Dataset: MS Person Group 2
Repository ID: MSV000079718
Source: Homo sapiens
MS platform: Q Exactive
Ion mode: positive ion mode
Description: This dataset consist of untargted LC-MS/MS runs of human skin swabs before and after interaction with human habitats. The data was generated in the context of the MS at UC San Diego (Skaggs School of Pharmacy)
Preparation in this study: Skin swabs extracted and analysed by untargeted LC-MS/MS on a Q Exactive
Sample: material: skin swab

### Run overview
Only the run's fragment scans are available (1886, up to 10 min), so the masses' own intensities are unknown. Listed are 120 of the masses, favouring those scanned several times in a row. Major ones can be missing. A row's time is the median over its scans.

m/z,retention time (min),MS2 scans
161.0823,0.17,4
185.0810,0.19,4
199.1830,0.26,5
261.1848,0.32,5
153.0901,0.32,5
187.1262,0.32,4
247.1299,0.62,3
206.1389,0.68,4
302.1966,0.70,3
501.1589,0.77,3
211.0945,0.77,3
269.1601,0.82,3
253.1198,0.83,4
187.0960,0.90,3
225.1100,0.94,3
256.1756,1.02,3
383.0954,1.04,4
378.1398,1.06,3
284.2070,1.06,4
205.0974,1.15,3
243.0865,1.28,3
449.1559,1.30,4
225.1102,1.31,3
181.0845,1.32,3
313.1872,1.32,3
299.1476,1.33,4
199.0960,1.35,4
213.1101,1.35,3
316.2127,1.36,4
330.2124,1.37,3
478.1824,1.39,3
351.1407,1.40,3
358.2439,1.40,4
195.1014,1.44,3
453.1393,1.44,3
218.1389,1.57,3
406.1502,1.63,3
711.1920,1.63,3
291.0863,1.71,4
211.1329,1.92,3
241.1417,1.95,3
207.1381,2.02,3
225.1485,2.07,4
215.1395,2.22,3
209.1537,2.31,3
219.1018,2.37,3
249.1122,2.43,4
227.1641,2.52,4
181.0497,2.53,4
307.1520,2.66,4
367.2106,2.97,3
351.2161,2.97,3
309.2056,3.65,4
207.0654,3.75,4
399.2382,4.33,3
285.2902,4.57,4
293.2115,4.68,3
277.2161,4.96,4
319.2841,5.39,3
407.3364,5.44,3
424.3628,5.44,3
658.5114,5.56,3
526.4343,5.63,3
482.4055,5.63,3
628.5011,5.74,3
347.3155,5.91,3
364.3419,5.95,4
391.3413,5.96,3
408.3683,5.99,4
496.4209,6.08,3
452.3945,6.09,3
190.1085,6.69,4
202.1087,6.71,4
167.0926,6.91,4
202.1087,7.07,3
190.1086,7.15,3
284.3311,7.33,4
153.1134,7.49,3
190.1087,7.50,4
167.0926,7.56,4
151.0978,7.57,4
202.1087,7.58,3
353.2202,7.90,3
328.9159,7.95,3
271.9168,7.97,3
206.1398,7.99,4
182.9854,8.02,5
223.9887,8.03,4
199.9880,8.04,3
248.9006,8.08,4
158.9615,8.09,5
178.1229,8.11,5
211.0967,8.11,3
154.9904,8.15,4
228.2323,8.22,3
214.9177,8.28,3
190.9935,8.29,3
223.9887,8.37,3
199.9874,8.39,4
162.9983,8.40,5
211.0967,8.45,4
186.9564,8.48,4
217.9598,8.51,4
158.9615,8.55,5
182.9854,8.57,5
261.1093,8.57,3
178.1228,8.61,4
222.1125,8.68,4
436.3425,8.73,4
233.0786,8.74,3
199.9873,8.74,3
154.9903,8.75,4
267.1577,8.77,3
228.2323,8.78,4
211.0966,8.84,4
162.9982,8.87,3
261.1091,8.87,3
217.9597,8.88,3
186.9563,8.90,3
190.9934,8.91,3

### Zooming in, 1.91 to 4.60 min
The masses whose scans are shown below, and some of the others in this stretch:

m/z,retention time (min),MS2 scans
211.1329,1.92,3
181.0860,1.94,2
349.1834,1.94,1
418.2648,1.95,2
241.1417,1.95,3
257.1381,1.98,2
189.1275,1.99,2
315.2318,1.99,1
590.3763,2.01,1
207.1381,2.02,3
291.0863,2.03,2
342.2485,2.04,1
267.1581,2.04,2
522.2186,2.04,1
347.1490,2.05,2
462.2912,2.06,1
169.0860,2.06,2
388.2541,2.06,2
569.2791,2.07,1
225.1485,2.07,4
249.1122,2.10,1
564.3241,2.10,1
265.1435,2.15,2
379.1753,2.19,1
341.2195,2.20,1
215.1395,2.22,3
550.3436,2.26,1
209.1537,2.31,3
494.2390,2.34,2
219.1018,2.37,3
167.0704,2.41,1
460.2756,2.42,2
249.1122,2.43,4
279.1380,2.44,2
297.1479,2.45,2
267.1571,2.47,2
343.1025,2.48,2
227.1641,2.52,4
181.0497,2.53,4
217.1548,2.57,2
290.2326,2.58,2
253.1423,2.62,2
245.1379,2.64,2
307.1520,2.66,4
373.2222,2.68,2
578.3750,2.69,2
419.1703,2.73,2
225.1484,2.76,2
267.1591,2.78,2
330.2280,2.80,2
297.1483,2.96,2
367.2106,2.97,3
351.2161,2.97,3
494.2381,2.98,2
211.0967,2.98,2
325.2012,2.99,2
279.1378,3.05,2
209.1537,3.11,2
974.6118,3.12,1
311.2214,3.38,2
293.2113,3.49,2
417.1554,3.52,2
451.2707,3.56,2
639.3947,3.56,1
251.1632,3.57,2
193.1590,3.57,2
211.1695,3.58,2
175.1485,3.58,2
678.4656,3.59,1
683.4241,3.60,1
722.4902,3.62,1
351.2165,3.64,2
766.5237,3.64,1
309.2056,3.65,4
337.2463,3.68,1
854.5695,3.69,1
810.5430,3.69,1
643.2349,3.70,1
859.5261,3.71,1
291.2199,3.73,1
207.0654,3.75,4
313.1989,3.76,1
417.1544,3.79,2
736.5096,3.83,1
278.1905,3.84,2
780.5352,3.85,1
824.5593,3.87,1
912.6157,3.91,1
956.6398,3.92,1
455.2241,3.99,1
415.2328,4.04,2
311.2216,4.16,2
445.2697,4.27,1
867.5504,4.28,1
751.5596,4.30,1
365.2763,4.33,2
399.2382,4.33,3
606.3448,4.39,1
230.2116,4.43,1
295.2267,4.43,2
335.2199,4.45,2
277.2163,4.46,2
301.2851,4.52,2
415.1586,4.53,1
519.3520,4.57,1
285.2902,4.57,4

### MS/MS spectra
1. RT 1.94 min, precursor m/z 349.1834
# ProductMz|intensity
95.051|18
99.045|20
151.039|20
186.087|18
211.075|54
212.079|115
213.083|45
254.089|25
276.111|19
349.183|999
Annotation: Best ion formula, uncertain: C14H30NaO8+. Another ion of the same compound would help confirm this.

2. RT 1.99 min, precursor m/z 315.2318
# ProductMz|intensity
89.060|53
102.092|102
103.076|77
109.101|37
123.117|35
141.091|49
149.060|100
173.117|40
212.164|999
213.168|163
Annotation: Small ions: 103.076 C5H11O2+, 102.092 C5H12NO+, 89.060 C4H9O2+.

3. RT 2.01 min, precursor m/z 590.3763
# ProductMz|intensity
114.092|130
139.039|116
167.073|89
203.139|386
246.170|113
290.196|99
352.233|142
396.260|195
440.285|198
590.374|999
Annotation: Best ion formula, uncertain: C26H56NO13+. (p = 0.59).
Peaks:
- 590.374 C26H56NO13+ precursor
- 440.285 C20H42NO9+
- 396.260 C18H38NO8+
- 352.233 C16H34NO7+
- 290.196 C14H28NO5+
- 246.170 C12H24NO4+
- 167.073 C12H9N+•
- 139.039 C7H7O3+
- 114.092 C6H12NO+
Ranked candidates for C26H55NO13 [M+H]+:
- OCCOCCOCCOCCOCCOCCNCCOCCOCCOCCOCCOCCOCCO: 0.15
- OCCOCCOCCOCCOCCN(CCOCCOCCOCCO)CCOCCOCCOCCO (in silico): 0.09
- not listed: 0.76

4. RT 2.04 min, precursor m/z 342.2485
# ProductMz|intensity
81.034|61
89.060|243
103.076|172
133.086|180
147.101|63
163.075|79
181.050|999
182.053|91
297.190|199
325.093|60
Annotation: C15H36NO7+; most likely C15H32O7 as [M+NH4]+. No structure assigned.

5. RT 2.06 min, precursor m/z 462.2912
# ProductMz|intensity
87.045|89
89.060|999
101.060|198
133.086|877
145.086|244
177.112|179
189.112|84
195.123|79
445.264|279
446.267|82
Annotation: C19H44NO11+; most likely C19H40O11 as [M+NH4]+. No structure assigned. (p = 0.95).
Peaks:
- 445.264 C19H41O11+ (NH3 lost)
- 195.123 C8H19O5+
- 189.112 C9H17O4+
- 177.112 C8H17O4+
- 145.086 C7H13O3+
- 133.086 C6H13O3+
- 101.060 C5H9O2+
- 89.060 C4H9O2+
- 87.045 C4H7O2+
Ranked candidates for C19H40O11 [M+NH4]+:
- OCCOCCOCCOCCOCCOCCOCCOCCOCC(O)CO (in silico): 0.08
- OCCOCCOCCOCCOCCOCCOCCOCCOCCOCO: 0.03
- not listed: 0.89

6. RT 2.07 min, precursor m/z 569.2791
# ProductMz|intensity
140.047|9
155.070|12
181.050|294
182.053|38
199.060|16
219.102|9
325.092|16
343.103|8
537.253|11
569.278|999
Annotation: C23H46NaO14+; most likely C23H46O14 as [M+Na]+. No structure assigned. Another ion of the same compound would help confirm this. (p = 0.71).
Peaks:
- 569.278 C23H46NaO14+ precursor
- 199.060 C9H11O5+
- 181.050 C9H9O4+
- 155.070 C8H11O3+

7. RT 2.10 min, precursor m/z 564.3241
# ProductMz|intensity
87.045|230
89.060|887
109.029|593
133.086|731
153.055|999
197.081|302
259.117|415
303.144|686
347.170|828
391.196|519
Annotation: Appears at about the same time as scan 6, and the two masses fit one molecule, C23H46O14, as [M+Na]+ there and [M+NH4]+ here. The ion is then C23H50NO14+.
Peaks:
- 303.144 C14H23O7+
- 259.117 C12H19O6+
- 197.081 C10H13O4+
- 153.055 C8H9O3+
- 133.086 C6H13O3+
- 109.029 C6H5O2+
- 89.060 C4H9O2+
- 87.045 C4H7O2+

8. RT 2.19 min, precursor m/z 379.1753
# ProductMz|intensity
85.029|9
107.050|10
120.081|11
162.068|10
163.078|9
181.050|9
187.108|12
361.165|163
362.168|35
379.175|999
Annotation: Best ion formula, uncertain: C20H27O7+. This spectrum alone may not be enough to confirm it. (p = 0.64).
Peaks:
- 379.175 C20H27O7+ precursor
- 361.165 C20H25O6+ (H2O lost)
- 181.050 C9H9O4+
- 107.050 C7H7O+
- 85.029 C4H5O2+

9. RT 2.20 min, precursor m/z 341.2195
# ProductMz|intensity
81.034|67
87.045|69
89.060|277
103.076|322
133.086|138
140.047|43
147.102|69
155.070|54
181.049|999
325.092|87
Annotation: Small ions: 147.102 C7H15O3+, 133.086 C6H13O3+, 103.076 C5H11O2+, 89.060 C4H9O2+, 87.045 C4H7O2+, 81.034 C5H5O+.

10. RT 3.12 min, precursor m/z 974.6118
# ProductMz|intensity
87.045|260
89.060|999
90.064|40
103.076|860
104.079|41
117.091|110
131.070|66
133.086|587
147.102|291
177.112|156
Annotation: C43H92NO22+; most likely C43H88O22 as [M+NH4]+. No structure assigned. (p = 0.89).
Peaks:
- 177.112 C8H17O4+
- 147.102 C7H15O3+
- 133.086 C6H13O3+
- 131.070 C6H11O3+
- 117.091 C6H13O2+
- 103.076 C5H11O2+
- 89.060 C4H9O2+
- 87.045 C4H7O2+
Ranked candidates for C43H88O22 [M+NH4]+:
- COCCOCCOCCOCCOCCOCCOCCOCCOCCOCCOCCOCCOCCOCCOCCOCCOCCOCCOCCOCCOCCO: 0.44
- not listed: 0.56

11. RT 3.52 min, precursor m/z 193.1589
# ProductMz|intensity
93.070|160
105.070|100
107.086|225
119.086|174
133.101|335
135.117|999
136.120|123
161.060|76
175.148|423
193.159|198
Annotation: C13H21O+; most likely C13H20O as [M+H]+. No structure assigned. (p = 0.80).
Peaks:
- 193.159 C13H21O+ precursor
- 175.148 C13H19+ (H2O lost)
- 135.117 C10H15+ (C3H6O lost)
- 133.101 C10H13+ (C3H8O lost)
- 119.086 C9H11+ (C4H10O lost)
- 107.086 C8H11+ (C5H10O lost)
- 105.070 C8H9+ (C5H12O lost)
- 93.070 C7H9+
Ranked candidates for C13H20O [M+H]+:
- Ionone, CC(=O)C=CC1C(C)=CCCC1(C)C: 0.10
- 1-(3-methyl-6-prop-1-en-2-ylcyclohex-2-en-1-yl)propan-2-one, C=C(C)C1CCC(C)=CC1CC(C)=O: 0.05
- pseudoionone, CC(=O)C=CC=C(C)CCC=C(C)C: 0.04
- not listed: 0.81

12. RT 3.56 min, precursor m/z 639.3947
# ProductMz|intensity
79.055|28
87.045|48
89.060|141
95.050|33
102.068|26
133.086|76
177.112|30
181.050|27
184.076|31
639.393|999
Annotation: Best ion formula, uncertain: C29H60NaO13+. Another ion of the same compound would help confirm this. (p = 0.63).
Peaks:
- 639.393 C29H60NaO13+ precursor
- 181.050 C9H9O4+
- 177.112 C8H17O4+
- 133.086 C6H13O3+
- 95.050 C6H7O+
- 89.060 C4H9O2+
- 87.045 C4H7O2+
- 79.055 C6H7+

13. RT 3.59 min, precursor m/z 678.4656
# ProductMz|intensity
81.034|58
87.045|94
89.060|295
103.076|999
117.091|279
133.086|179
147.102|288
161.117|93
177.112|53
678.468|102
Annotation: Best ion formula, uncertain: C31H68NO14+. (p = 0.58).
Peaks:
- 678.468 C31H68NO14+ precursor
- 177.112 C8H17O4+
- 161.117 C8H17O3+
- 147.102 C7H15O3+
- 133.086 C6H13O3+
- 117.091 C6H13O2+
- 103.076 C5H11O2+
- 89.060 C4H9O2+
- 87.045 C4H7O2+
- 81.034 C5H5O+
Ranked candidates for C31H64O14 [M+NH4]+:
- CCCCOCCOCCOCCOCCOCCOCCOCCOCCOCCOCCOCCOCCOCCOC (in silico): 0.13
- not listed: 0.87

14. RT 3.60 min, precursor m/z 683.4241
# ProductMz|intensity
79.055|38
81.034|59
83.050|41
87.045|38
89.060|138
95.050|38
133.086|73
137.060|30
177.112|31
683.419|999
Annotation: Small ions: 133.086 C6H13O3+, 95.050 C6H7O+, 89.060 C4H9O2+, 87.045 C4H7O2+, 83.050 C5H7O+, 81.034 C5H5O+, 79.055 C6H7+. Ranked ion formulas (unconfirmed): C32H64N2O11P+ 0.12.

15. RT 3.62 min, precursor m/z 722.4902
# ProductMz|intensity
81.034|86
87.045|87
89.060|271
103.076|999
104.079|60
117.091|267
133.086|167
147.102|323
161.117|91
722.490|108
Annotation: Small ions: 161.117 C8H17O3+, 147.102 C7H15O3+, 133.086 C6H13O3+, 117.091 C6H13O2+, 103.076 C5H11O2+, 89.060 C4H9O2+, 87.045 C4H7O2+, 81.034 C5H5O+.

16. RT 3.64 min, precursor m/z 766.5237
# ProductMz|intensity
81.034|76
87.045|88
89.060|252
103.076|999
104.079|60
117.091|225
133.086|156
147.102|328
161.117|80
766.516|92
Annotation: Small ions: 161.117 C8H17O3+, 147.102 C7H15O3+, 133.086 C6H13O3+, 117.091 C6H13O2+, 103.076 C5H11O2+, 89.060 C4H9O2+, 87.045 C4H7O2+, 81.034 C5H5O+.

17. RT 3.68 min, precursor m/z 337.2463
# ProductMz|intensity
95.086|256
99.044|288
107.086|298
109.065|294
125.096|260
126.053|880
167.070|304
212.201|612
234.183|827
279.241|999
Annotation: Small ions: 125.096 C8H13O+, 109.065 C7H9O+, 107.086 C8H11+, 99.044 C5H7O2+, 95.086 C7H11+.

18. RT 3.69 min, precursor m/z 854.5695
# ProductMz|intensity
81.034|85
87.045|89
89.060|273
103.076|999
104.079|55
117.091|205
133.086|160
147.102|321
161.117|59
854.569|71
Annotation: Best ion formula, uncertain: C50H81NO8P+. This spectrum alone may not be enough to confirm it. (p = 0.68).
Peaks:
- 854.569 C50H81NO8P+ precursor
- 161.117 C8H17O3+
- 147.102 C7H15O3+
- 117.091 C6H13O2+
- 103.076 C5H11O2+
- 87.045 C4H7O2+
- 81.034 C5H5O+

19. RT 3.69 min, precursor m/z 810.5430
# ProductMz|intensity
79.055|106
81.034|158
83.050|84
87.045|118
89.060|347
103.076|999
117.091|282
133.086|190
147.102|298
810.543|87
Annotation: Small ions: 147.102 C7H15O3+, 133.086 C6H13O3+, 117.091 C6H13O2+, 103.076 C5H11O2+, 89.060 C4H9O2+, 87.045 C4H7O2+, 83.050 C5H7O+, 81.034 C5H5O+, 79.055 C6H7+.

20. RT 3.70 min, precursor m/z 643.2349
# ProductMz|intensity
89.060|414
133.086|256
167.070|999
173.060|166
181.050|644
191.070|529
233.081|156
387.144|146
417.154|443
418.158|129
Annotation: C33H39O13+; most likely C33H38O13 as [M+H]+. No structure assigned. (p = 0.88).
Peaks:
- 417.154 C22H25O8+
- 387.144 C21H23O7+
- 233.081 C13H13O4+
- 191.070 C11H11O3+
- 181.050 C9H9O4+
- 173.060 C11H9O2+
- 167.070 C9H11O3+
- 133.086 C6H13O3+
- 89.060 C4H9O2+

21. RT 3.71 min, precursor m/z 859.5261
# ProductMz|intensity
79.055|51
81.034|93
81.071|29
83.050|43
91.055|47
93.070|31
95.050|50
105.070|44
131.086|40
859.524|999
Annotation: Small ions: 131.086 C10H11+, 105.070 C8H9+, 95.050 C6H7O+, 93.070 C7H9+, 91.055 C7H7+, 83.050 C5H7O+, 81.071 C6H9+, 81.034 C5H5O+, 79.055 C6H7+.

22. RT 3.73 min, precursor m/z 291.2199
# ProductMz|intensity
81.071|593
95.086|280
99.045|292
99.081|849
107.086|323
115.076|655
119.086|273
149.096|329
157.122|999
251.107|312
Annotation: Small ions: 99.081 C6H11O+, 81.071 C6H9+.

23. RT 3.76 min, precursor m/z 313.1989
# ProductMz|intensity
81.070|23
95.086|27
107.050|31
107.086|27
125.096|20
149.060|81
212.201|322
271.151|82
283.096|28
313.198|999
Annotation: Losses from the precursor: C3H6 to 271.151. Small ions: 107.086 C8H11+, 107.050 C7H7O+, 95.086 C7H11+, 81.070 C6H9+.

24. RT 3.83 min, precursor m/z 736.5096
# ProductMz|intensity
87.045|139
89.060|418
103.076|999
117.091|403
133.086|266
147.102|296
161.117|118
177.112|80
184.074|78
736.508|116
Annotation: Small ions: 161.117 C8H17O3+, 147.102 C7H15O3+, 133.086 C6H13O3+, 117.091 C6H13O2+, 103.076 C5H11O2+, 89.060 C4H9O2+, 87.045 C4H7O2+. Ranked ion formulas (unconfirmed): C38H75NO10P+ 0.20; C40H70N3O9+ 0.13.

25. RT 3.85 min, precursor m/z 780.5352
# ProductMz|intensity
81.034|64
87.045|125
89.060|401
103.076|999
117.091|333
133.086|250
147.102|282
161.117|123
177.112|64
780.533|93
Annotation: Small ions: 161.117 C8H17O3+, 147.102 C7H15O3+, 133.086 C6H13O3+, 117.091 C6H13O2+, 103.076 C5H11O2+, 89.060 C4H9O2+, 87.045 C4H7O2+, 81.034 C5H5O+.

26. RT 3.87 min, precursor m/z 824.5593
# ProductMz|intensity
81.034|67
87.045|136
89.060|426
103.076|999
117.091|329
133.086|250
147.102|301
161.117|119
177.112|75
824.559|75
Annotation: Small ions: 161.117 C8H17O3+, 147.102 C7H15O3+, 133.086 C6H13O3+, 117.091 C6H13O2+, 103.076 C5H11O2+, 89.060 C4H9O2+, 87.045 C4H7O2+, 81.034 C5H5O+.

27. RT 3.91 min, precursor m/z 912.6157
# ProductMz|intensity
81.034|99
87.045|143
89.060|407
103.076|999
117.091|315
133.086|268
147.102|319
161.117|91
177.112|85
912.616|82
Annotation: Small ions: 161.117 C8H17O3+, 147.102 C7H15O3+, 133.086 C6H13O3+, 117.091 C6H13O2+, 103.076 C5H11O2+, 89.060 C4H9O2+, 87.045 C4H7O2+, 81.034 C5H5O+.

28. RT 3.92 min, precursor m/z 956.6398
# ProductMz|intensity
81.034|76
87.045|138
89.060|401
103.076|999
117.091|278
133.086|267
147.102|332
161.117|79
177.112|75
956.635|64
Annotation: Small ions: 161.117 C8H17O3+, 147.102 C7H15O3+, 133.086 C6H13O3+, 117.091 C6H13O2+, 103.076 C5H11O2+, 89.060 C4H9O2+, 87.045 C4H7O2+, 81.034 C5H5O+.

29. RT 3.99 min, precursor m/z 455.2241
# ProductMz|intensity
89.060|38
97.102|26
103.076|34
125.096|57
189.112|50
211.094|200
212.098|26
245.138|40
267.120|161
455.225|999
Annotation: Best ion formula, uncertain: C21H36NaO9+.
Peaks:
- 455.225 C21H36NaO9+ precursor
- 267.120 C12H20NaO5+
- 211.094 C9H16NaO4+
- 189.112 C9H17O4+
- 125.096 C8H13O+
- 103.076 C5H11O2+
- 97.102 C7H13+
- 89.060 C4H9O2+

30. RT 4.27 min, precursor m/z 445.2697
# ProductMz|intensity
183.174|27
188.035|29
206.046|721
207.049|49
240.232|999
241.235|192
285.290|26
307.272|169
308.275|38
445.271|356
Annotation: Likely CCCCCCCCCCCC(=O)NCCC[N+](C)(C)CC(O)CS(=O)(=O)[O-] or a close isomer (C20H42N2O5S, [M+Na]+). (p = 0.70).
Peaks:
- 445.271 C20H42N2NaO5S+ precursor
- 307.272 C17H36N2NaO+
- 240.232 C15H30NO+

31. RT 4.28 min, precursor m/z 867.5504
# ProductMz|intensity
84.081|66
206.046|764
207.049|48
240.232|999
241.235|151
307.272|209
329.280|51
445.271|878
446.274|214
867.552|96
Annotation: Elutes with scan 30, and the two masses fit one molecule, C20H42N2O5S, as [M+Na]+ there and [2M+Na]+ here. [2M+Na]+ of C20H42N2O5S; a weak lead is CCCCCCCCCCCC(=O)NCCC[N+](C)(C)CC(O)CS(=O)(=O)[O-] or something close to it. Another ion of the same compound would help confirm this. (p = 0.63).
Peaks:
- 867.552 C40H84N4NaO10S2+ precursor
- 329.280 C18H37N2O3+
- 240.232 C15H30NO+
- 84.081 C5H10N+

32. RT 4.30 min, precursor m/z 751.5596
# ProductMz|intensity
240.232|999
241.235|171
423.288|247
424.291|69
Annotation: Ranked ion formulas (unconfirmed): C39H80N2O9P+ 0.16.

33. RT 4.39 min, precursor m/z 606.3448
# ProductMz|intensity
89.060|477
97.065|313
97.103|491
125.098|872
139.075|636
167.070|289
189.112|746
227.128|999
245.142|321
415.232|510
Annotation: Small ions: 97.065 C6H9O+, 89.060 C4H9O2+.

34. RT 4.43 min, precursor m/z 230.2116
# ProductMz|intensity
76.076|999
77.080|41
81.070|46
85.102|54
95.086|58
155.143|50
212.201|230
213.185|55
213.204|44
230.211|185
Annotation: [M+H]+ of C13H27NO2; best candidate, uncertain: N-(2-hydroxypropyl)decanamide, CCCCCCCCCC(=O)NCC(C)O. (p = 0.52).
Peaks:
- 230.211 C13H28NO2+ precursor
- 213.185 C13H25O2+ (NH3 lost)
- 212.201 C13H26NO+ (H2O lost)
- 155.143 C10H19O+ (C3H9NO lost)
- 95.086 C7H11+
- 85.102 C6H13+
- 81.070 C6H9+
- 76.076 C3H10NO+
Ranked candidates for C13H27NO2 [M+H]+:
- N-(2-hydroxypropyl)decanamide, CCCCCCCCCC(=O)NCC(C)O: 0.52
- not listed: 0.48

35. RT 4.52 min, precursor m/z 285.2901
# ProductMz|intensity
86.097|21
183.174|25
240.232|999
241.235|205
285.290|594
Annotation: Likely N-[3-(Dimethylamino)propyl]dodecanamide, CCCCCCCCCCCC(=O)NCCCN(C)C or a close isomer (C17H36N2O, [M+H]+). (p = 0.90).
Peaks:
- 285.290 C17H37N2O+ precursor
- 240.232 C15H30NO+ (C2H7N lost)

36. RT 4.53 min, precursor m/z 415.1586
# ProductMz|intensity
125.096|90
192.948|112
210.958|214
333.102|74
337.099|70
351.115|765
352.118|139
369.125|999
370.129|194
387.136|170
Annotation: Small ions: 125.096 C8H13O+.

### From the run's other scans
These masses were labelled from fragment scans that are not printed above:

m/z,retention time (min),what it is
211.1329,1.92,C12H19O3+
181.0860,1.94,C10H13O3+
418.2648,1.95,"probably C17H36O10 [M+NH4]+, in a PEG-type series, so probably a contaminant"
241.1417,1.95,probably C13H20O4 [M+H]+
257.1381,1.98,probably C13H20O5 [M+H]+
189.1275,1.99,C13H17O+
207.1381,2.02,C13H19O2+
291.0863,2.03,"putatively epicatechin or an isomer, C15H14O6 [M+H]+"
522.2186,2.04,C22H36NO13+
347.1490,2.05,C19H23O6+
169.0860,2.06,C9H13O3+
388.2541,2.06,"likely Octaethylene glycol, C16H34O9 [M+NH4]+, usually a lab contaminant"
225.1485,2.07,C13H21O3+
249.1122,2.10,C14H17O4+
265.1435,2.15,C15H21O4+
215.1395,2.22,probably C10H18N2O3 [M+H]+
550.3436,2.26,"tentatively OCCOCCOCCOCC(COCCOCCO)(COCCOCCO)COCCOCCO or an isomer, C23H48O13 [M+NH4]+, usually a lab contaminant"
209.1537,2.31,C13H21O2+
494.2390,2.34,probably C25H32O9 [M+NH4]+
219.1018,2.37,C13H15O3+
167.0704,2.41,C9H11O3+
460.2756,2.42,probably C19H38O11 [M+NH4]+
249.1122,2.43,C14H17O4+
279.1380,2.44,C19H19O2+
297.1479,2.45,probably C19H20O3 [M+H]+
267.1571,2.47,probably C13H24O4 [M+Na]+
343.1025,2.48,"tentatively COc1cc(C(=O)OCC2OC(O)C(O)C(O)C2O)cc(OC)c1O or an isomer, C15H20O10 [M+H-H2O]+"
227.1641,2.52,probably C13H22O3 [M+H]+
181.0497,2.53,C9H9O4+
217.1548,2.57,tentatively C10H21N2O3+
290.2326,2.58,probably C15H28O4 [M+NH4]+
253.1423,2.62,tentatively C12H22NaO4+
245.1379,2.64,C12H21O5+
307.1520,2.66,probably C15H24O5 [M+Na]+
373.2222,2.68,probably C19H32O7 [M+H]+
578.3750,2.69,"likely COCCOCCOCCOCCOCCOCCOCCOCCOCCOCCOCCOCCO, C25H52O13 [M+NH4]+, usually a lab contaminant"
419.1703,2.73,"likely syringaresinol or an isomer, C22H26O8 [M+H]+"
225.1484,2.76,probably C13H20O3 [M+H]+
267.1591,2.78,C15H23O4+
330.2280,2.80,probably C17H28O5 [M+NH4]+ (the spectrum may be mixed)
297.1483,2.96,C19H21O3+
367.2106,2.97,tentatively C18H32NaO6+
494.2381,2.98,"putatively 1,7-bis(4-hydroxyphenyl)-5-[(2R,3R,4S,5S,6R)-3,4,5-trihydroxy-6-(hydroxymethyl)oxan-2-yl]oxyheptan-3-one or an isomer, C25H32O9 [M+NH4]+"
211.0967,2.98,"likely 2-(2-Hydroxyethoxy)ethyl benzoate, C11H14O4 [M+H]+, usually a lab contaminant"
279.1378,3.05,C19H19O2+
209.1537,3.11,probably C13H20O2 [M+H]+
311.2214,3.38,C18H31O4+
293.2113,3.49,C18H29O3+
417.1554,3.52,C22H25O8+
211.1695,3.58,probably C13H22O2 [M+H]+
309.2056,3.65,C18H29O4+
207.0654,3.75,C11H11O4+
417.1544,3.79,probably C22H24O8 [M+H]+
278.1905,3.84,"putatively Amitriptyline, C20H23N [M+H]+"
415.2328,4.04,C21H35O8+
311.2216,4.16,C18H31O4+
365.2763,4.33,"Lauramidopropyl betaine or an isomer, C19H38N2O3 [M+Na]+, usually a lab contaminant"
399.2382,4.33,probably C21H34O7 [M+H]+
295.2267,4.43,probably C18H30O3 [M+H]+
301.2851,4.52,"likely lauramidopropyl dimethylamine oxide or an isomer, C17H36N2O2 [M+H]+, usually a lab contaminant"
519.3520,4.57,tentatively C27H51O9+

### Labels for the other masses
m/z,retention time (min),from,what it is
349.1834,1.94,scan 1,tentatively C14H30NaO8+
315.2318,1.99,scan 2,unassigned
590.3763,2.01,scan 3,tentatively C26H56NO13+
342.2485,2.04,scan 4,"probably C15H32O7 [M+NH4]+, in a PEG-type series, so probably a contaminant"
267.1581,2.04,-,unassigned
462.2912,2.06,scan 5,"probably C19H40O11 [M+NH4]+, in a PEG-type series, so probably a contaminant"
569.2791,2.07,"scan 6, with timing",probably [M+Na]+ of the molecule that gives 564.3241 (C23H46O14)
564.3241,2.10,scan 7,probably C23H46O14 [M+NH4]+
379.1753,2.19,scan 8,tentatively C20H27O7+
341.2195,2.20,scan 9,unassigned
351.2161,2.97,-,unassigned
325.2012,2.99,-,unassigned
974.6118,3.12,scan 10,"probably C43H88O22 [M+NH4]+, in a PEG-type series, so probably a contaminant"
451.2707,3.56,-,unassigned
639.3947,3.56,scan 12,tentatively C29H60NaO13+
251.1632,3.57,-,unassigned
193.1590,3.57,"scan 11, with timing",probably [M+H-H2O]+ of the molecule that gives 211.1695 (C13H22O2)
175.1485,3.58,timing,probably [M+H-2H2O]+ of the molecule that gives 211.1695 (C13H22O2)
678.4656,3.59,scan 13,tentatively C31H68NO14+
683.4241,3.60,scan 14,unassigned
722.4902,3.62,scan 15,unassigned
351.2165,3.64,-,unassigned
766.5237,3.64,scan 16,unassigned
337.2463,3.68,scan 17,unassigned
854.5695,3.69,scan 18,tentatively C50H81NO8P+
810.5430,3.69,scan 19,unassigned
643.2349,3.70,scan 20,probably C33H38O13 [M+H]+
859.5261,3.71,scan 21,unassigned
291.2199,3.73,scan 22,unassigned
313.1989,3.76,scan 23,unassigned
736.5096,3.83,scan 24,unassigned
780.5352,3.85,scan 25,unassigned
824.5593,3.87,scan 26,unassigned
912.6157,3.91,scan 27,unassigned
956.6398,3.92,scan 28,unassigned
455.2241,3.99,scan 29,tentatively C21H36NaO9+
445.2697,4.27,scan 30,"likely CCCCCCCCCCCC(=O)NCCC[N+](C)(C)CC(O)CS(=O)(=O)[O-] or an isomer, C20H42N2O5S [M+Na]+, usually a lab contaminant"
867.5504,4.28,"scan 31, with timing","probably [2M+Na]+ of the molecule that gives 445.2697 (C20H42N2O5S), usually a lab contaminant"
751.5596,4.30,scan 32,unassigned
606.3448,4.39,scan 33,unassigned
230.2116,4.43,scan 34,"tentatively N-(2-hydroxypropyl)decanamide, C13H27NO2 [M+H]+"
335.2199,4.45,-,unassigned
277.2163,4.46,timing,probably [M+H-H2O]+ of the molecule that gives 295.2267 (C18H30O3)
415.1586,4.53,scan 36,unassigned
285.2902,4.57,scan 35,"likely N-[3-(Dimethylamino)propyl]dodecanamide or an isomer, C17H36N2O [M+H]+, usually a lab contaminant"

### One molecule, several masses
- At 2.10 min, 2 masses probably come from one molecule, C23H46O14: 564.3241 [M+NH4]+ and 569.2791 [M+Na]+.
- At 3.58 min, 3 masses probably come from one molecule, C13H22O2: 211.1695 [M+H]+, 193.1590 [M+H-H2O]+ and 175.1485 [M+H-2H2O]+.
- At 4.27 min, 2 masses probably come from one molecule, likely CCCCCCCCCCCC(=O)NCCC[N+](C)(C)CC(O)CS(=O)(=O)[O-] or an isomer (C20H42N2O5S), usually a lab contaminant: 445.2697 [M+Na]+ and 867.5504 [2M+Na]+.
- At 4.43 min, 2 masses probably come from one molecule, C18H30O3: 295.2267 [M+H]+ and 277.2163 [M+H-H2O]+.